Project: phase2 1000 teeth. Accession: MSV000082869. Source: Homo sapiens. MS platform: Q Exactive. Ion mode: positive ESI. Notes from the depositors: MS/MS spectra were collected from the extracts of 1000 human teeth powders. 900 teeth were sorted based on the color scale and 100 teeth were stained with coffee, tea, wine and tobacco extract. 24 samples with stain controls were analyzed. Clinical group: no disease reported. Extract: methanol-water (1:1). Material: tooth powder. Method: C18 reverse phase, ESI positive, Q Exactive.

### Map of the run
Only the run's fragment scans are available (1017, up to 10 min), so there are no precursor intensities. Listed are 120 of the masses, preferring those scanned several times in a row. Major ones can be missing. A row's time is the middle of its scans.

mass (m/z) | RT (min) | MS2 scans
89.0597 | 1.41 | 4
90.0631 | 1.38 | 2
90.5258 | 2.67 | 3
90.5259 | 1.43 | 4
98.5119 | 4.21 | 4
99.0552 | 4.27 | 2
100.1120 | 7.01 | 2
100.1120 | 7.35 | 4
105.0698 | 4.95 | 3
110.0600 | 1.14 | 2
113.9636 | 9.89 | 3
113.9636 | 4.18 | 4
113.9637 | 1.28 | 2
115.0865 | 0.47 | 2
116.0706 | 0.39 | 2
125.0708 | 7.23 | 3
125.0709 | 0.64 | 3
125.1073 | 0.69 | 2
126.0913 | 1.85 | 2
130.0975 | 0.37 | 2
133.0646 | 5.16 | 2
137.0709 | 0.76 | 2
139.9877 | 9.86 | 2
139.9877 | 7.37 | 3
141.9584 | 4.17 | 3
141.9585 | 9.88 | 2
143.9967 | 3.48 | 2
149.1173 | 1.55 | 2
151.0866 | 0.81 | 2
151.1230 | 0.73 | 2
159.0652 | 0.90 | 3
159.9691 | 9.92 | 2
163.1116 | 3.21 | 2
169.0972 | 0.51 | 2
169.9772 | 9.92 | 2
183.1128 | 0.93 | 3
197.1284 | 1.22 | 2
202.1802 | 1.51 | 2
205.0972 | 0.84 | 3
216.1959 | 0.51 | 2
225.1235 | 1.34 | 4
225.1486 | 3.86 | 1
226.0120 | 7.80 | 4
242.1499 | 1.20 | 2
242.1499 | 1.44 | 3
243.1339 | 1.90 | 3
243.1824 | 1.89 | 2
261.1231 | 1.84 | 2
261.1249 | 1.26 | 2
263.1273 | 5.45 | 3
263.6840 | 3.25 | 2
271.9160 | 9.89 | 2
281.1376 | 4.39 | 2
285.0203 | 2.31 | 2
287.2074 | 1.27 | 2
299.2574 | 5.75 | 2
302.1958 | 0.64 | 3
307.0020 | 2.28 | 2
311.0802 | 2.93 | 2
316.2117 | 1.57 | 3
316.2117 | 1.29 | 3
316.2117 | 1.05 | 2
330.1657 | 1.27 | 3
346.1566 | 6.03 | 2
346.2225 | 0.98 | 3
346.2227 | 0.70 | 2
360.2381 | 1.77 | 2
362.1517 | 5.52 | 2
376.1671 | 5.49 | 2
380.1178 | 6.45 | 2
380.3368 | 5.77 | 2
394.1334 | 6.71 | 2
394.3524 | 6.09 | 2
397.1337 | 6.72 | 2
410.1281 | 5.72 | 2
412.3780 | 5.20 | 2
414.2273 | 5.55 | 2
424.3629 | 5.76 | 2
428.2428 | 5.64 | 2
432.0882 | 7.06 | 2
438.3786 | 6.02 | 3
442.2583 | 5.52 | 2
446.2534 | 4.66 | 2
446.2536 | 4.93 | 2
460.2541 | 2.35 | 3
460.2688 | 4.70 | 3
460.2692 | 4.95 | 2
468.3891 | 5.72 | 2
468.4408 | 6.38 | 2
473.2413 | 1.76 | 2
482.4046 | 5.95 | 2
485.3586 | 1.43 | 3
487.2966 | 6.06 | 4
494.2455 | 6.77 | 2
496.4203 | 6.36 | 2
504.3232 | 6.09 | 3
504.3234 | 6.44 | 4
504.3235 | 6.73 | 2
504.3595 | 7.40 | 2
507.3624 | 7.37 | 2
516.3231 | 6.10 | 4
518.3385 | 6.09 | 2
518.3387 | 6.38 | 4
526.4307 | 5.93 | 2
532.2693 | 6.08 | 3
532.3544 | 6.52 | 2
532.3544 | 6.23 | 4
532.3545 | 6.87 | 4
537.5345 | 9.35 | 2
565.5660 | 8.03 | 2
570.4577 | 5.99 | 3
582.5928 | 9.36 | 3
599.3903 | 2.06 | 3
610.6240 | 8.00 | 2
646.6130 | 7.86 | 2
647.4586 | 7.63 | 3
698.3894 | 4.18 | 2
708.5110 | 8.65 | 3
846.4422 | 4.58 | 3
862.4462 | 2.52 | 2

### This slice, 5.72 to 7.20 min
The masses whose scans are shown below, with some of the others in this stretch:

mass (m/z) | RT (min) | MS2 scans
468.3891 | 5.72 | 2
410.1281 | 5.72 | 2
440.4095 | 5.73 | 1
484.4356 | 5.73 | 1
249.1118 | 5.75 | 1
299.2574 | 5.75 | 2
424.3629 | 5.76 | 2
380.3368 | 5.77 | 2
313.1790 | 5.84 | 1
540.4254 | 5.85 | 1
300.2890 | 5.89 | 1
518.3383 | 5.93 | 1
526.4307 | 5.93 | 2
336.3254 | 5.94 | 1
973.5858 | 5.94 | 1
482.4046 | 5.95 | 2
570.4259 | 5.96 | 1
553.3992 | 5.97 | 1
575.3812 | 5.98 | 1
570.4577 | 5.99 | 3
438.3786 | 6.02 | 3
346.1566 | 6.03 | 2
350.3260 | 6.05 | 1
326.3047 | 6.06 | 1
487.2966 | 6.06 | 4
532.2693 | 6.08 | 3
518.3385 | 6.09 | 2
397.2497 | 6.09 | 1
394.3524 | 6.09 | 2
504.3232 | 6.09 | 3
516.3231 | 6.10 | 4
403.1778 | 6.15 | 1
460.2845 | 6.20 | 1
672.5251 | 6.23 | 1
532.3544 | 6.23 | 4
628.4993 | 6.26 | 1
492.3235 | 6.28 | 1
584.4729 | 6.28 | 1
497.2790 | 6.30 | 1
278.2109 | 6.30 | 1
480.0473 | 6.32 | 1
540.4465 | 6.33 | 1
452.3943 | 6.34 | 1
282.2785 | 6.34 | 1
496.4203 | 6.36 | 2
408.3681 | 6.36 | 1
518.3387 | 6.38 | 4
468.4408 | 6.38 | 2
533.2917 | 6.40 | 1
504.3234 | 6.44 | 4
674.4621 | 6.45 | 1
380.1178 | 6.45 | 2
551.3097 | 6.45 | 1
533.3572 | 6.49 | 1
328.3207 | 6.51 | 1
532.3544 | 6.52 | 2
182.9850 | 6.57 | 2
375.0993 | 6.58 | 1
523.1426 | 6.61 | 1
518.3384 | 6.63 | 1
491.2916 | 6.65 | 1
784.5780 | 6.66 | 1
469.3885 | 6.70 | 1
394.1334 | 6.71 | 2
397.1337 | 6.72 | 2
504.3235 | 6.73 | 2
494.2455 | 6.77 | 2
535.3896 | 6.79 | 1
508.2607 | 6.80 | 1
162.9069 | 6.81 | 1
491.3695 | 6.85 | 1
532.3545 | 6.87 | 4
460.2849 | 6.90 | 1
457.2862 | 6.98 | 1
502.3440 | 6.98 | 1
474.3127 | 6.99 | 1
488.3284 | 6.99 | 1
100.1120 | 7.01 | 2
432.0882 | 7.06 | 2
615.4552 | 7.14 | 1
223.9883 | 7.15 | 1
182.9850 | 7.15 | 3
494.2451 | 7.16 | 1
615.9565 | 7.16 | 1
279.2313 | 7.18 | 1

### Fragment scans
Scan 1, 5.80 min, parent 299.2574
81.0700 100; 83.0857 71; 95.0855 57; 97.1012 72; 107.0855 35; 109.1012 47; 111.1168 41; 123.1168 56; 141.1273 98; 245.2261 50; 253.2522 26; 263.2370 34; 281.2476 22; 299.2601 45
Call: Ion formula C18H35O3+; adduct and structure open. Estimated probability 1.00.
Annotated peaks: 299.2601 C18H35O3+ (precursor); 281.2476 C18H33O2+ (H2O lost); 263.2370 C18H31O+ (2 H2O lost); 253.2522 C17H33O+ (CH2O2 lost); 245.2261 C18H29+ (3 H2O lost); 141.1273 C9H17O+ (C9H18O2 lost); 123.1168 C9H15+ (C9H20O3 lost); 111.1168 C8H15+ (C10H20O3 lost); 109.1012 C8H13+ (C10H22O3 lost); 107.0855 C8H11+; 97.1012 C7H13+; 95.0855 C7H11+; 83.0857 C6H11+; 81.0700 C6H9+

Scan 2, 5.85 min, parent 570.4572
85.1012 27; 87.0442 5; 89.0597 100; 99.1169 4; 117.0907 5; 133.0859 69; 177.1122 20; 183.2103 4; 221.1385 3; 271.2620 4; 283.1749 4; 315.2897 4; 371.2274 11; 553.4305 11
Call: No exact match. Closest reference: Polidocanol, CCCCCCCCCCCCOCCOCCOCCOCCOCCOCCOCCOCCOCCO ([M+NH4]+ 600.4681), shifted by -30.0106 (-CH2O). Likely C29H60O9, observed as [M+NH4]+. The scaffold is a hypothesis.
Annotated peaks: 553.4305 C29H61O9+ (NH3 lost); 371.2274 C16H35O9+ (C13H29N lost); 283.1749 C12H27O7+; 271.2620 C17H35O2+; 221.1385 C10H21O5+; 183.2103 C13H27+; 177.1122 C8H17O4+; 133.0859 C6H13O3+; 117.0907 C6H13O2+; 99.1169 C7H15+; 89.0597 C4H9O2+; 87.0442 C4H7O2+; 85.1012 C6H13+

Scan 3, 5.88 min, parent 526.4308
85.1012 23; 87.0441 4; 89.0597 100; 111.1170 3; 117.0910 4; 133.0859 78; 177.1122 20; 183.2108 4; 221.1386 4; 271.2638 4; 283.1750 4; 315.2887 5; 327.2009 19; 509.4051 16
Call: Likely formula C27H56O8 ([M+NH4]+, ion C27H60NO8+). Estimated probability 0.97. Class: Organooxygen compounds.
Annotated peaks: 509.4051 C27H57O8+ (NH3 lost); 327.2009 C14H31O8+ (C13H29N lost); 87.0441 C4H7O2+; 85.1012 C6H13+
Structure candidates for C27H56O8 [M+NH4]+, most likely first: CCCCCCCCCCCCCOCCOCCOCCOCCOCCOCCOCCO 0.19; CCCCCCCCCCCC(C)OCCOCCOCCOCCOCCOCCOCCO (in silico) 0.10; other 0.71

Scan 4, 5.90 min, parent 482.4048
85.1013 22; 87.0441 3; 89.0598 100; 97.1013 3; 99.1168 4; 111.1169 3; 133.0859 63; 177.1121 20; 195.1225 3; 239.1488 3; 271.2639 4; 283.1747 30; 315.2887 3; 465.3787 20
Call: Likely formula C25H52O7 ([M+NH4]+, ion C25H56NO7+). Estimated probability 0.99. Class: Organooxygen compounds.
Annotated peaks: 465.3787 C25H53O7+ (NH3 lost); 283.1747 C12H27O7+ (C13H29N lost); 85.1013 C6H13+

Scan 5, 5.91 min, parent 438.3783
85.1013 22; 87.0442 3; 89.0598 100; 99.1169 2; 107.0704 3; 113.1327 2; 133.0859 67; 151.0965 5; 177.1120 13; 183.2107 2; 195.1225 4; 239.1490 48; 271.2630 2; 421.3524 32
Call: Likely formula C23H48O6 ([M+NH4]+, ion C23H52NO6+). Estimated probability 0.99. Class: Organooxygen compounds.
Annotated peaks: 421.3524 C23H49O6+ (NH3 lost); 239.1490 C10H23O6+ (C13H29N lost); 195.1225 C8H19O5+; 151.0965 C6H15O4+; 85.1013 C6H13+

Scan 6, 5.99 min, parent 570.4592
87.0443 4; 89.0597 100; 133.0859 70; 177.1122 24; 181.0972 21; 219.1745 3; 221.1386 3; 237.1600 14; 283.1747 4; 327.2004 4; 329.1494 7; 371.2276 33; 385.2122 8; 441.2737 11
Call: Likely formula C29H60O9 ([M+NH4]+, ion C29H64NO9+). Estimated probability 0.93. Class: Organooxygen compounds.
Annotated peaks: 371.2276 C16H35O9+ (C13H29N lost); 283.1747 C12H27O7+; 177.1122 C8H17O4+; 133.0859 C6H13O3+; 89.0597 C4H9O2+
Structure candidates for C29H60O9 [M+NH4]+, most likely first: CCCCCCCCCCCC(C)OCCOCCOCCOCCOCCOCCOCCOCCO 0.26; CCCCCCCCCCCCCOCCOCCOCCOCCOCCOCCOCCOCCO 0.14; CCCCCCCCCCC(CC)OCCOCCOCCOCCOCCOCCOCCOCCO (in silico) 0.04; CCCCCCC(CCCCCC)OCCOCCOCCOCCOCCOCCOCCOCCO (in silico) 0.03; other 0.53

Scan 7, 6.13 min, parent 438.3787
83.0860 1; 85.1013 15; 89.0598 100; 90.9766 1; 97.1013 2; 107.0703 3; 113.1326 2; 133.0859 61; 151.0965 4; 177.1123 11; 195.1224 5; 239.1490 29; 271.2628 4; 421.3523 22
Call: Likely formula C23H48O6 ([M+NH4]+, ion C23H52NO6+). Estimated probability 0.99. Class: Organooxygen compounds.
Annotated peaks: 421.3523 C23H49O6+ (NH3 lost); 239.1490 C10H23O6+ (C13H29N lost); 195.1224 C8H19O5+; 85.1013 C6H13+

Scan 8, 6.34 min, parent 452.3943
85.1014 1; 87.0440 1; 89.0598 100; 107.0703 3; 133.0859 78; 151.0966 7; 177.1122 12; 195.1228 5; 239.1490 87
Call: Likely CCCCCCCCCCCCCCOCCOCCOCCOCCOCCO or a close isomer (C24H50O6, [M+NH4]+). Estimated probability 0.75. Class: Organooxygen compounds.
Annotated peaks: 239.1490 C10H23O6+; 195.1228 C8H19O5+; 151.0966 C6H15O4+

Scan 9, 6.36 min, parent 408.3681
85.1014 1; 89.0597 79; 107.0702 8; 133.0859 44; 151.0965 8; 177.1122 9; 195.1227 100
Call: [M+NH4]+ of C22H46O5; a weak lead is 2-[2-[2-(2-tetradecoxyethoxy)ethoxy]ethoxy]ethanol, CCCCCCCCCCCCCCOCCOCCOCCOCCO or something close to it. Estimated probability 0.65. Class: Organooxygen compounds.
Annotated peaks: 195.1227 C8H19O5+; 151.0965 C6H15O4+; 107.0702 C4H11O3+

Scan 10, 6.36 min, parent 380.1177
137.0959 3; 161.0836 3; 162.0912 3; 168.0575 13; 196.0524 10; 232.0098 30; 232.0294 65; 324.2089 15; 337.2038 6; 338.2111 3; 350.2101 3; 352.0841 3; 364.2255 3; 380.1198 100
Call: Tentative formulas, best first: C14H22NO11+ 0.48. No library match.

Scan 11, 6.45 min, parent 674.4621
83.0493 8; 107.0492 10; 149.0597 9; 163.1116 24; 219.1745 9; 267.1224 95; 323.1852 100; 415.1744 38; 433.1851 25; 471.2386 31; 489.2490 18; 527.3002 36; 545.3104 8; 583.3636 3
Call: Likely CC(C)(C)c1cc(CCC(=O)OCC(CO)(CO)COC(=O)CCc2cc(C(C)(C)C)c(O)c(C(C)(C)C)c2)cc(C(C)(C)C)c1O (C39H60O8, [M+NH4]+). Estimated probability 0.77. Class: Benzene and substituted derivatives.
Annotated peaks: 545.3104 C31H45O8+ (C8H19N lost); 489.2490 C27H37O8+ (C12H27N lost); 433.1851 C23H29O8+; 323.1852 C18H27O5+; 267.1224 C14H19O5+; 219.1745 C15H23O+; 163.1116 C11H15O+; 149.0597 C9H9O2+; 107.0492 C7H7O+ hydroxybenzyl; 83.0493 C5H7O+
Structure candidates for C39H60O8 [M+NH4]+, most likely first: CC(C)(C)c1cc(CCC(=O)OCC(CO)(CO)COC(=O)CCc2cc(C(C)(C)C)c(O)c(C(C)(C)C)c2)cc(C(C)(C)C)c1O 0.77; other 0.23

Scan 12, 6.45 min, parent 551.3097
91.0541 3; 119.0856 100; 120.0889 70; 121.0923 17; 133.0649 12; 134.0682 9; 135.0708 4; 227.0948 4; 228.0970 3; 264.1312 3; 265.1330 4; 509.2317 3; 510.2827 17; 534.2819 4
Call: Tentative composition C28H49NaO7P+. Another ion of the same compound would help confirm this. Estimated probability 0.63.
Annotated peaks: 133.0649 C9H9O+; 119.0856 C9H11+

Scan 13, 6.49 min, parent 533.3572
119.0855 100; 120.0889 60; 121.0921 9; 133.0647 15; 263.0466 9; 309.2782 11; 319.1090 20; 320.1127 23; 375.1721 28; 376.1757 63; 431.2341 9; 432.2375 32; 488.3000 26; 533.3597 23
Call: Neutral losses: C2H7N to 488.3000. By mass alone: 119.0855 C9H11+. Tentative formulas, best first: C30H49N2O6+ 0.18. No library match.

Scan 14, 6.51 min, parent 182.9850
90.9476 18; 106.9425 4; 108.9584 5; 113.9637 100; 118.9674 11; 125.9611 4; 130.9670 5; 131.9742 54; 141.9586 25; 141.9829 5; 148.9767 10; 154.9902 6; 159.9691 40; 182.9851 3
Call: Reads as inorganic or metal-containing ion. Estimated probability 0.80.

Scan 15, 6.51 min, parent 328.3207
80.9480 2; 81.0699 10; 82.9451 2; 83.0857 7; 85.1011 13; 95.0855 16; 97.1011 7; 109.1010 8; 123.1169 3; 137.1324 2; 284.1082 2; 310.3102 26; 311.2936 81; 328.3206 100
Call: Likely NAE 18:0, CCCCCCCCCCCCCCCCCC(=O)NCCO or a close isomer (C20H41NO2, [M+H]+). Estimated probability 0.82. Class: Organonitrogen compounds.
Annotated peaks: 328.3206 C20H42NO2+ (precursor); 311.2936 C20H39O2+ (NH3 lost); 310.3102 C20H40NO+ (H2O lost); 123.1169 C9H15+; 109.1010 C8H13+; 97.1011 C7H13+; 95.0855 C7H11+; 85.1011 C6H13+; 83.0857 C6H11+; 81.0699 C6H9+

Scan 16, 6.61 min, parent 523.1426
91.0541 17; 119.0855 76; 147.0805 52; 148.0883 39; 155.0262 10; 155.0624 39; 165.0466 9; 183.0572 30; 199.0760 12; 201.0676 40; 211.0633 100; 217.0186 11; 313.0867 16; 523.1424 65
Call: By mass alone: 119.0855 C9H11+, 91.0541 C7H7+. Formula: undetermined. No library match.

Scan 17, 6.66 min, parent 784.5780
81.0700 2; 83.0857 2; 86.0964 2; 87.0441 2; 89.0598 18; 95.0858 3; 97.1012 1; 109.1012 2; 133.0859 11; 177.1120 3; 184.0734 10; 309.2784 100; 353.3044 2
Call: Likely formula C40H78O13 ([M+NH4]+, ion C40H82NO13+). A better scan would help confirm this. Estimated probability 0.87.
Annotated peaks: 309.2784 C20H37O2+; 133.0859 C6H13O3+; 89.0598 C4H9O2+
Structure candidates for C40H78O13 [M+NH4]+, most likely first: CCCCCCCCC=CCCCCCCCC(=O)OCCOCCOCCOCCOCCOCCOCCOCCOCCOCCOCCO (in silico) 0.16; other 0.84

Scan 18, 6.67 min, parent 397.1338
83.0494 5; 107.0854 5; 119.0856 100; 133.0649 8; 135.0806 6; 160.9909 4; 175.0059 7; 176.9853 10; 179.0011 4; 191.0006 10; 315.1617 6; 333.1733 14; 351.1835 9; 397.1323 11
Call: By mass alone: 135.0806 C9H11O+, 119.0856 C9H11+, 107.0854 C8H11+. Formula: undetermined. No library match.

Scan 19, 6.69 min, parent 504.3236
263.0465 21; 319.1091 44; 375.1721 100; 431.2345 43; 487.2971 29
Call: [M+NH4]+ of C29H43O4P; best candidate, uncertain: CC(C)(C)c1cc2c(c(C(C)(C)C)c1)OP(=O)(O)Oc1c(cc(C(C)(C)C)cc1C(C)(C)C)C2. Estimated probability 0.63.
Annotated peaks: 487.2971 C29H44O4P+ (NH3 lost); 431.2345 C25H36O4P+ (C4H11N lost); 375.1721 C21H28O4P+ (C8H19N lost); 319.1091 C17H20O4P+ (C12H27N lost); 263.0465 C13H12O4P+
Structure candidates for C29H43O4P [M+NH4]+, most likely first: CC(C)(C)c1cc2c(c(C(C)(C)C)c1)OP(=O)(O)Oc1c(cc(C(C)(C)C)cc1C(C)(C)C)C2 0.63; other 0.37

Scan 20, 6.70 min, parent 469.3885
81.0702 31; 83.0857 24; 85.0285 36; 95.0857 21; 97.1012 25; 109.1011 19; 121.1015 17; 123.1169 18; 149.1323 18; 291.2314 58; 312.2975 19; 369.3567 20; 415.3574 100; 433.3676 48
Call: Tentative composition C28H53O5+. Estimated probability 0.74.
Annotated peaks: 433.3676 C28H49O3+ (2 H2O lost); 415.3574 C28H47O2+ (3 H2O lost); 149.1323 C11H17+; 123.1169 C9H15+; 121.1015 C9H13+; 109.1011 C8H13+; 97.1012 C7H13+; 95.0857 C7H11+; 85.0285 C4H5O2+; 83.0857 C6H11+; 81.0702 C6H9+

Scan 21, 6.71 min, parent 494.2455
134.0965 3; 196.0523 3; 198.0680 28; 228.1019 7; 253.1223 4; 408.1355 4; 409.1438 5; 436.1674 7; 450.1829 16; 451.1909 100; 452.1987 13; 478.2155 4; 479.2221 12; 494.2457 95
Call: Neutral losses: C3H6 to 452.1987. Tentative formulas, best first: C30H37ClNO3+ 0.09. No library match.

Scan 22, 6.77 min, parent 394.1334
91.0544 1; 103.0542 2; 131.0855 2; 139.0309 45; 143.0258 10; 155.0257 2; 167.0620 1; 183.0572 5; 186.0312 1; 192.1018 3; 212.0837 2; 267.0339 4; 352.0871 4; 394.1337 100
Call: Tentative formulas, best first: C21H26Cl2NO2+ 0.69; C20H26ClNO3P+ 0.10. Top candidate: [M+H]+ of C21H25Cl2NO2. If C21H26Cl2NO2+: fragments: 352.0871 C18H20Cl2NO2+, 267.0339 C14H13Cl2O+, 192.1018 C11H14NO2+, 183.0572 C10H12ClO+, 155.0257 C8H8ClO+, 143.0258 C7H8ClO+, 139.0309 C8H8Cl+, 131.0855 C10H11+. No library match.

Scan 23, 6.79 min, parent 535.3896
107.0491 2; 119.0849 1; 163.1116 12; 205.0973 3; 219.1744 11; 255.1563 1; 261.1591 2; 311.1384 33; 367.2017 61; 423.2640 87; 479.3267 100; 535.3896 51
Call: Neutral losses: C4H8 to 479.3267. Tentative formulas, best first: C34H51N2O3+ 0.57. If C34H51N2O3+: fragments: 479.3267 C30H43N2O3+, 423.2640 C26H35N2O3+, 367.2017 C22H27N2O3+, 311.1384 C18H19N2O3+, 219.1744 C15H23O+, 163.1116 C11H15O+. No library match.

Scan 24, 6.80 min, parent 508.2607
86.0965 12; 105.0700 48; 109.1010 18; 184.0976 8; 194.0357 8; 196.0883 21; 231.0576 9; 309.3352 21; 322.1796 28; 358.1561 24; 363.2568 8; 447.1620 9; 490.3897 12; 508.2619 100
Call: By mass alone: 109.1010 C8H13+, 105.0700 C8H9+, 86.0965 C5H12N+. Formula: undetermined. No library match.

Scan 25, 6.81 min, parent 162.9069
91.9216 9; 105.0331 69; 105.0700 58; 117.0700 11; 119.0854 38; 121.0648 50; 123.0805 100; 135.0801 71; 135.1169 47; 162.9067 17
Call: Formula: undetermined. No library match.

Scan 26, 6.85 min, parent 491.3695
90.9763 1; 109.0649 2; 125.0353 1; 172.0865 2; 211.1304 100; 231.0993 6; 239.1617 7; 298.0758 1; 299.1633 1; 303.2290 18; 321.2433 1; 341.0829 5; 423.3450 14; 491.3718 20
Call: Tentative composition C28H52NaO5+. A better scan would help confirm this. Estimated probability 0.69.
Annotated peaks: 491.3718 C28H52NaO5+ (precursor); 303.2290 C18H32NaO2+ (C10H20O3 lost); 239.1617 C12H24NaO3+; 211.1304 C10H20NaO3+

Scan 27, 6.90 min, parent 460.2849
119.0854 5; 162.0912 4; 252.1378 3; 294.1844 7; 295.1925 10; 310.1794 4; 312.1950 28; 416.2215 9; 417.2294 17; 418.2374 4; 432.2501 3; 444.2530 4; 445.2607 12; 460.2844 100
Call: Tentative composition C30H38NO3+. A better scan would help confirm this. Estimated probability 0.77.
Annotated peaks: 460.2844 C30H38NO3+ (precursor); 445.2607 C29H35NO3+•; 444.2530 C29H34NO3+ (CH4 lost); 418.2374 C27H32NO3+ (C3H6 lost); 417.2294 C27H31NO3+•; 416.2215 C27H30NO3+ (C3H8 lost); 312.1950 C20H26NO2+ (C10H12O lost); 310.1794 C20H24NO2+ (C10H14O lost); 295.1925 C20H25NO+•; 294.1844 C20H24NO+ (C10H14O2 lost); 252.1378 C17H18NO+; 162.0912 C10H12NO+; 119.0854 C9H11+

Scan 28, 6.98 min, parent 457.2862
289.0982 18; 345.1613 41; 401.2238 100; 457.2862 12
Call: Likely formula C28H41O3P ([M+H]+, ion C28H42O3P+). Estimated probability 0.71.
Annotated peaks: 457.2862 C28H42O3P+ (precursor); 401.2238 C24H34O3P+ (C4H8 lost); 345.1613 C20H26O3P+ (C8H16 lost); 289.0982 C16H18O3P+ (C12H24 lost)
Structure candidates for C28H41O3P [M+H]+, most likely first: CC(C)(C)c1cc(C(C)(C)C)c2op(O)oc3c(C(C)(C)C)cc(C(C)(C)C)cc3c2c1 0.27; other 0.73

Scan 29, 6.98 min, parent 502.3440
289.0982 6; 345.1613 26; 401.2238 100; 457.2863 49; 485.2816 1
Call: Neutral losses: C2H7N to 457.2863. Tentative formulas, best first: C30H49NO3P+ 0.17. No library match.

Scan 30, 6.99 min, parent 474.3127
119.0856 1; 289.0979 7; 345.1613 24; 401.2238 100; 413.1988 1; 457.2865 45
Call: Comes out with scan 28, and the two masses fit one molecule, C28H41O3P, as [M+H]+ there and [M+NH4]+ here. That would make the ion C28H45NO3P+.
Annotated peaks: 457.2865 C28H42O3P+ (NH3 lost); 401.2238 C24H34O3P+ (C4H11N lost); 345.1613 C20H26O3P+ (C8H19N lost); 289.0979 C16H18O3P+ (C12H27N lost)

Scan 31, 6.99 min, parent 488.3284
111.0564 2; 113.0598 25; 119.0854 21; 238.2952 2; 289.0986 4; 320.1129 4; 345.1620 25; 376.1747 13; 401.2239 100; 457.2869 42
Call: Neutral losses: CH5N to 457.2869. By mass alone: 119.0854 C9H11+, 113.0598 C6H9O2+. Tentative formulas, best first: C29H47NO3P+ 0.20. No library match.

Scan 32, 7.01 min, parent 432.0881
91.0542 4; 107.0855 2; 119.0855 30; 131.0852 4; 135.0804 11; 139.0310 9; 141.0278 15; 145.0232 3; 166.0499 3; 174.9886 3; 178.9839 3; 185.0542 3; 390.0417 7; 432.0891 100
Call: Neutral losses: C3H6 to 390.0417. By mass alone: 131.0852 C10H11+, 119.0855 C9H11+, 107.0855 C8H11+, 91.0542 C7H7+. Formula: undetermined. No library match.

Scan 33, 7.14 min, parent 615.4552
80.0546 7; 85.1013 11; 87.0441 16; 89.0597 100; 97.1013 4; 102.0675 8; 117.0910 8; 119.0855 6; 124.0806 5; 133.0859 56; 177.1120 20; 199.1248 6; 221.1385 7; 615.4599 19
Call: By mass alone: 133.0859 C6H13O3+, 119.0855 C9H11+, 117.0910 C6H13O2+, 89.0597 C4H9O2+, 87.0441 C4H7O2+, 85.1013 C6H13+. Formula: undetermined. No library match.

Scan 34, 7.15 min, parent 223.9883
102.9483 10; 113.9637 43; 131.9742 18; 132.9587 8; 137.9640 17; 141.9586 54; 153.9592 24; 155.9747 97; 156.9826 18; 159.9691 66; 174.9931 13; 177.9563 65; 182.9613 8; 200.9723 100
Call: Reads as inorganic or metal-containing ion. Estimated probability 0.80.

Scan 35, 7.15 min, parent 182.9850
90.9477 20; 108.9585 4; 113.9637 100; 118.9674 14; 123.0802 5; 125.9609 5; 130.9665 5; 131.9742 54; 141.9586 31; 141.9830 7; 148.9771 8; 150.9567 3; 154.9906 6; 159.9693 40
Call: Reads as inorganic or metal-containing ion. Estimated probability 0.80.

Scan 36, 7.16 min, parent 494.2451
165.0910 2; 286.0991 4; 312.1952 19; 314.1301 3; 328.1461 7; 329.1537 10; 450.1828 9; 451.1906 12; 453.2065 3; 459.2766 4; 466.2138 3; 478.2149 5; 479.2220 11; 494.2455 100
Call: Neutral losses: C2H4 to 466.2138. Tentative formulas, best first: C29H37NO4P+ 0.15. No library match.

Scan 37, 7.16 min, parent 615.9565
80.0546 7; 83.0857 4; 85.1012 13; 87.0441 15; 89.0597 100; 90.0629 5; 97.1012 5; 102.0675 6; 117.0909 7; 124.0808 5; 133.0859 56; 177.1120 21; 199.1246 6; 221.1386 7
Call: By mass alone: 133.0859 C6H13O3+, 89.0597 C4H9O2+, 87.0441 C4H7O2+, 85.1012 C6H13+. Formula: undetermined. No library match.

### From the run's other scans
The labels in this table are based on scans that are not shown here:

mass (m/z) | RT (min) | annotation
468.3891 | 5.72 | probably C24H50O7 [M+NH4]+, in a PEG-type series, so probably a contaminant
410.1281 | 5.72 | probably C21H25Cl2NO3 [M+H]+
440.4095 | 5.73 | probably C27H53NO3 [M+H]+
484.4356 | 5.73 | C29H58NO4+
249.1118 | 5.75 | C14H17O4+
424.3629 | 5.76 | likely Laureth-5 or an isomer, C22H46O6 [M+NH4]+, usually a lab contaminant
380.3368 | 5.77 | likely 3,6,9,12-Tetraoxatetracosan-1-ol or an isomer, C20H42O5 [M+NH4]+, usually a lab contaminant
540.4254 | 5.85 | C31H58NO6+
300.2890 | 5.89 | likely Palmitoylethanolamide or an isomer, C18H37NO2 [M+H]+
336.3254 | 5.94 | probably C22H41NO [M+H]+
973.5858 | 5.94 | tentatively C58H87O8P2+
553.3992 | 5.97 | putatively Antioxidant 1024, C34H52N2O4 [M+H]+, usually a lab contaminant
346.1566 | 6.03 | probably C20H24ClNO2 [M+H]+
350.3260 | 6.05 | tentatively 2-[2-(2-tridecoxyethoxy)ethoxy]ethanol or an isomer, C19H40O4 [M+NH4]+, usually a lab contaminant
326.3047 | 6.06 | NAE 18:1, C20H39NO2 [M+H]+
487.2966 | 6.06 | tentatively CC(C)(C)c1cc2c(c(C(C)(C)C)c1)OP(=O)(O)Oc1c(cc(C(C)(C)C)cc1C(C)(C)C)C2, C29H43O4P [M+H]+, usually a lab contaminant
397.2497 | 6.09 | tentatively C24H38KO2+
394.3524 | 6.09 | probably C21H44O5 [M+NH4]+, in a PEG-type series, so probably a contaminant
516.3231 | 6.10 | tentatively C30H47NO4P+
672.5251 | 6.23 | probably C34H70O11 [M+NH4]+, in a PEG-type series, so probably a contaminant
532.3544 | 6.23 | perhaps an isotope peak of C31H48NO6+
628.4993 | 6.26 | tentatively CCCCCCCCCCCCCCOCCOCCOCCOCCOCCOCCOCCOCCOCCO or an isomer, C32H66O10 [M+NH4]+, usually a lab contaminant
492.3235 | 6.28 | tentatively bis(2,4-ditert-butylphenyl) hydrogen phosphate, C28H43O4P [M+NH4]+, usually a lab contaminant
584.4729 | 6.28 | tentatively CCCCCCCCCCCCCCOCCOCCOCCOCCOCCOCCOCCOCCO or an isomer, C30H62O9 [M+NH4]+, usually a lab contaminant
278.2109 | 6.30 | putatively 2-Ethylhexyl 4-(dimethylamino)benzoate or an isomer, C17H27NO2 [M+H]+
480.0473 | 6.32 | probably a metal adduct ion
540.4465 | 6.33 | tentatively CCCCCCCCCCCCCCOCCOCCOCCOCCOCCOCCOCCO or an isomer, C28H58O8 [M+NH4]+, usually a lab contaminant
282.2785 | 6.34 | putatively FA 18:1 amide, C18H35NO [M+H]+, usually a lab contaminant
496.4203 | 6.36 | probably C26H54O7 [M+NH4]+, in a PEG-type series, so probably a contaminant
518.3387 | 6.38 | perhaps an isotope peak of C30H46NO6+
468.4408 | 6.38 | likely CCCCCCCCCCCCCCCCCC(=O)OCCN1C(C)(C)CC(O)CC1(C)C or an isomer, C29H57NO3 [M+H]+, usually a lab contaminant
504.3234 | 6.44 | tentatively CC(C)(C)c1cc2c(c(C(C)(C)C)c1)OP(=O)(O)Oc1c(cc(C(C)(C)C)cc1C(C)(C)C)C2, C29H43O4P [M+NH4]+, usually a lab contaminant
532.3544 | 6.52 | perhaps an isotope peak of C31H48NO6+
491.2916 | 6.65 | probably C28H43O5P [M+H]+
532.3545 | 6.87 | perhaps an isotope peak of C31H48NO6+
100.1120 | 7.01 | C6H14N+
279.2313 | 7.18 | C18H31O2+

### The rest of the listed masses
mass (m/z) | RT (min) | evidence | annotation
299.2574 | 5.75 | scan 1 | C18H35O3+
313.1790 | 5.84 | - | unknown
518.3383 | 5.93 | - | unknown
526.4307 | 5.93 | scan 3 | probably C27H56O8 [M+NH4]+, in a PEG-type series, so probably a contaminant
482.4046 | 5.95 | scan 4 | probably C25H52O7 [M+NH4]+, in a PEG-type series, so probably a contaminant
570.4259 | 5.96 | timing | probably [M+NH4]+ of the molecule that gives 553.3992 (putatively Antioxidant 1024), usually a lab contaminant
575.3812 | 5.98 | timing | probably [M+Na]+ of the molecule that gives 553.3992 (putatively Antioxidant 1024), usually a lab contaminant
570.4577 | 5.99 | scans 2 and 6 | probably C29H60O9 [M+NH4]+, in a PEG-type series, so probably a contaminant
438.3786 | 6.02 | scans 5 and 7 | probably C23H48O6 [M+NH4]+, in a PEG-type series, so probably a contaminant
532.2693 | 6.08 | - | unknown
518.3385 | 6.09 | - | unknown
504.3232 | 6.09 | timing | probably [M+NH4]+ of the molecule that gives 487.2966 (C29H43O4P), usually a lab contaminant
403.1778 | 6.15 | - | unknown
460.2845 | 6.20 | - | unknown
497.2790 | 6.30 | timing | probably [M+Na]+ of the molecule that gives 492.3235 (C28H43O4P), usually a lab contaminant
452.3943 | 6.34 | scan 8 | likely CCCCCCCCCCCCCCOCCOCCOCCOCCOCCO or an isomer, C24H50O6 [M+NH4]+, usually a lab contaminant
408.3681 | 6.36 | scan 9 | tentatively 2-[2-[2-(2-tetradecoxyethoxy)ethoxy]ethoxy]ethanol or an isomer, C22H46O5 [M+NH4]+, usually a lab contaminant
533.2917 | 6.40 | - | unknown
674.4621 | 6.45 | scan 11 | likely CC(C)(C)c1cc(CCC(=O)OCC(CO)(CO)COC(=O)CCc2cc(C(C)(C)C)c(O)c(C(C)(C)C)c2)cc(C(C)(C)C)c1O, C39H60O8 [M+NH4]+, usually a lab contaminant
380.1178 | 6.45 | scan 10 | unknown
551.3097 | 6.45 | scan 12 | tentatively C28H49NaO7P+
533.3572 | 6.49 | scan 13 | unknown
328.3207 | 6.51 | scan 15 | likely NAE 18:0 or an isomer, C20H41NO2 [M+H]+
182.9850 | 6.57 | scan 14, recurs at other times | probably an inorganic or metal-containing ion (perhaps background, or a peak's tail)
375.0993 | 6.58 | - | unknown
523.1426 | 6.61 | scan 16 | unknown
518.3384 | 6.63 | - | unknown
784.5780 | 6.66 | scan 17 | probably C40H78O13 [M+NH4]+
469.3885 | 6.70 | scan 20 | tentatively C28H53O5+
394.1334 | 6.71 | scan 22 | unknown
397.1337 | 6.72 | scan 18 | unknown
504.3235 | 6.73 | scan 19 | tentatively CC(C)(C)c1cc2c(c(C(C)(C)C)c1)OP(=O)(O)Oc1c(cc(C(C)(C)C)cc1C(C)(C)C)C2, C29H43O4P [M+NH4]+, usually a lab contaminant
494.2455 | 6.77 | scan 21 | unknown
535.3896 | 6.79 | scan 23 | unknown
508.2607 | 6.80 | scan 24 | unknown
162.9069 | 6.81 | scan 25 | unknown
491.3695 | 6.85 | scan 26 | tentatively C28H52NaO5+
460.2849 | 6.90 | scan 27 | tentatively C30H38NO3+
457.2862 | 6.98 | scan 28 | probably C28H41O3P [M+H]+
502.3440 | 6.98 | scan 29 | unknown
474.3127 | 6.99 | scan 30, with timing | probably [M+NH4]+ of the molecule that gives 457.2862 (C28H41O3P)
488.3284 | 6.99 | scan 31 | unknown
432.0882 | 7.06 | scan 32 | unknown
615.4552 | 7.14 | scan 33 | unknown
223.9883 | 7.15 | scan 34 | probably an inorganic or metal-containing ion
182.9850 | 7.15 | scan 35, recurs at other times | probably an inorganic or metal-containing ion (perhaps background, or a peak's tail)
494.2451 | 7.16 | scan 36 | unknown
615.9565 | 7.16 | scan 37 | unknown

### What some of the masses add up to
- At 5.97 min, 3 masses probably come from one molecule, putatively Antioxidant 1024 (C34H52N2O4), usually a lab contaminant: 553.3992 [M+H]+, 575.3812 [M+Na]+ and 570.4259 [M+NH4]+.
- At 6.06 min, 2 masses probably come from one molecule, tentatively CC(C)(C)c1cc2c(c(C(C)(C)C)c1)OP(=O)(O)Oc1c(cc(C(C)(C)C)cc1C(C)(C)C)C2 (C29H43O4P), usually a lab contaminant: 487.2966 [M+H]+ and 504.3232 [M+NH4]+.
- At 6.28 min, 2 masses probably come from one molecule, tentatively bis(2,4-ditert-butylphenyl) hydrogen phosphate (C28H43O4P), usually a lab contaminant: 492.3235 [M+NH4]+ and 497.2790 [M+Na]+.
- At 6.98 min, 2 masses probably come from one molecule, C28H41O3P: 457.2862 [M+H]+ and 474.3127 [M+NH4]+.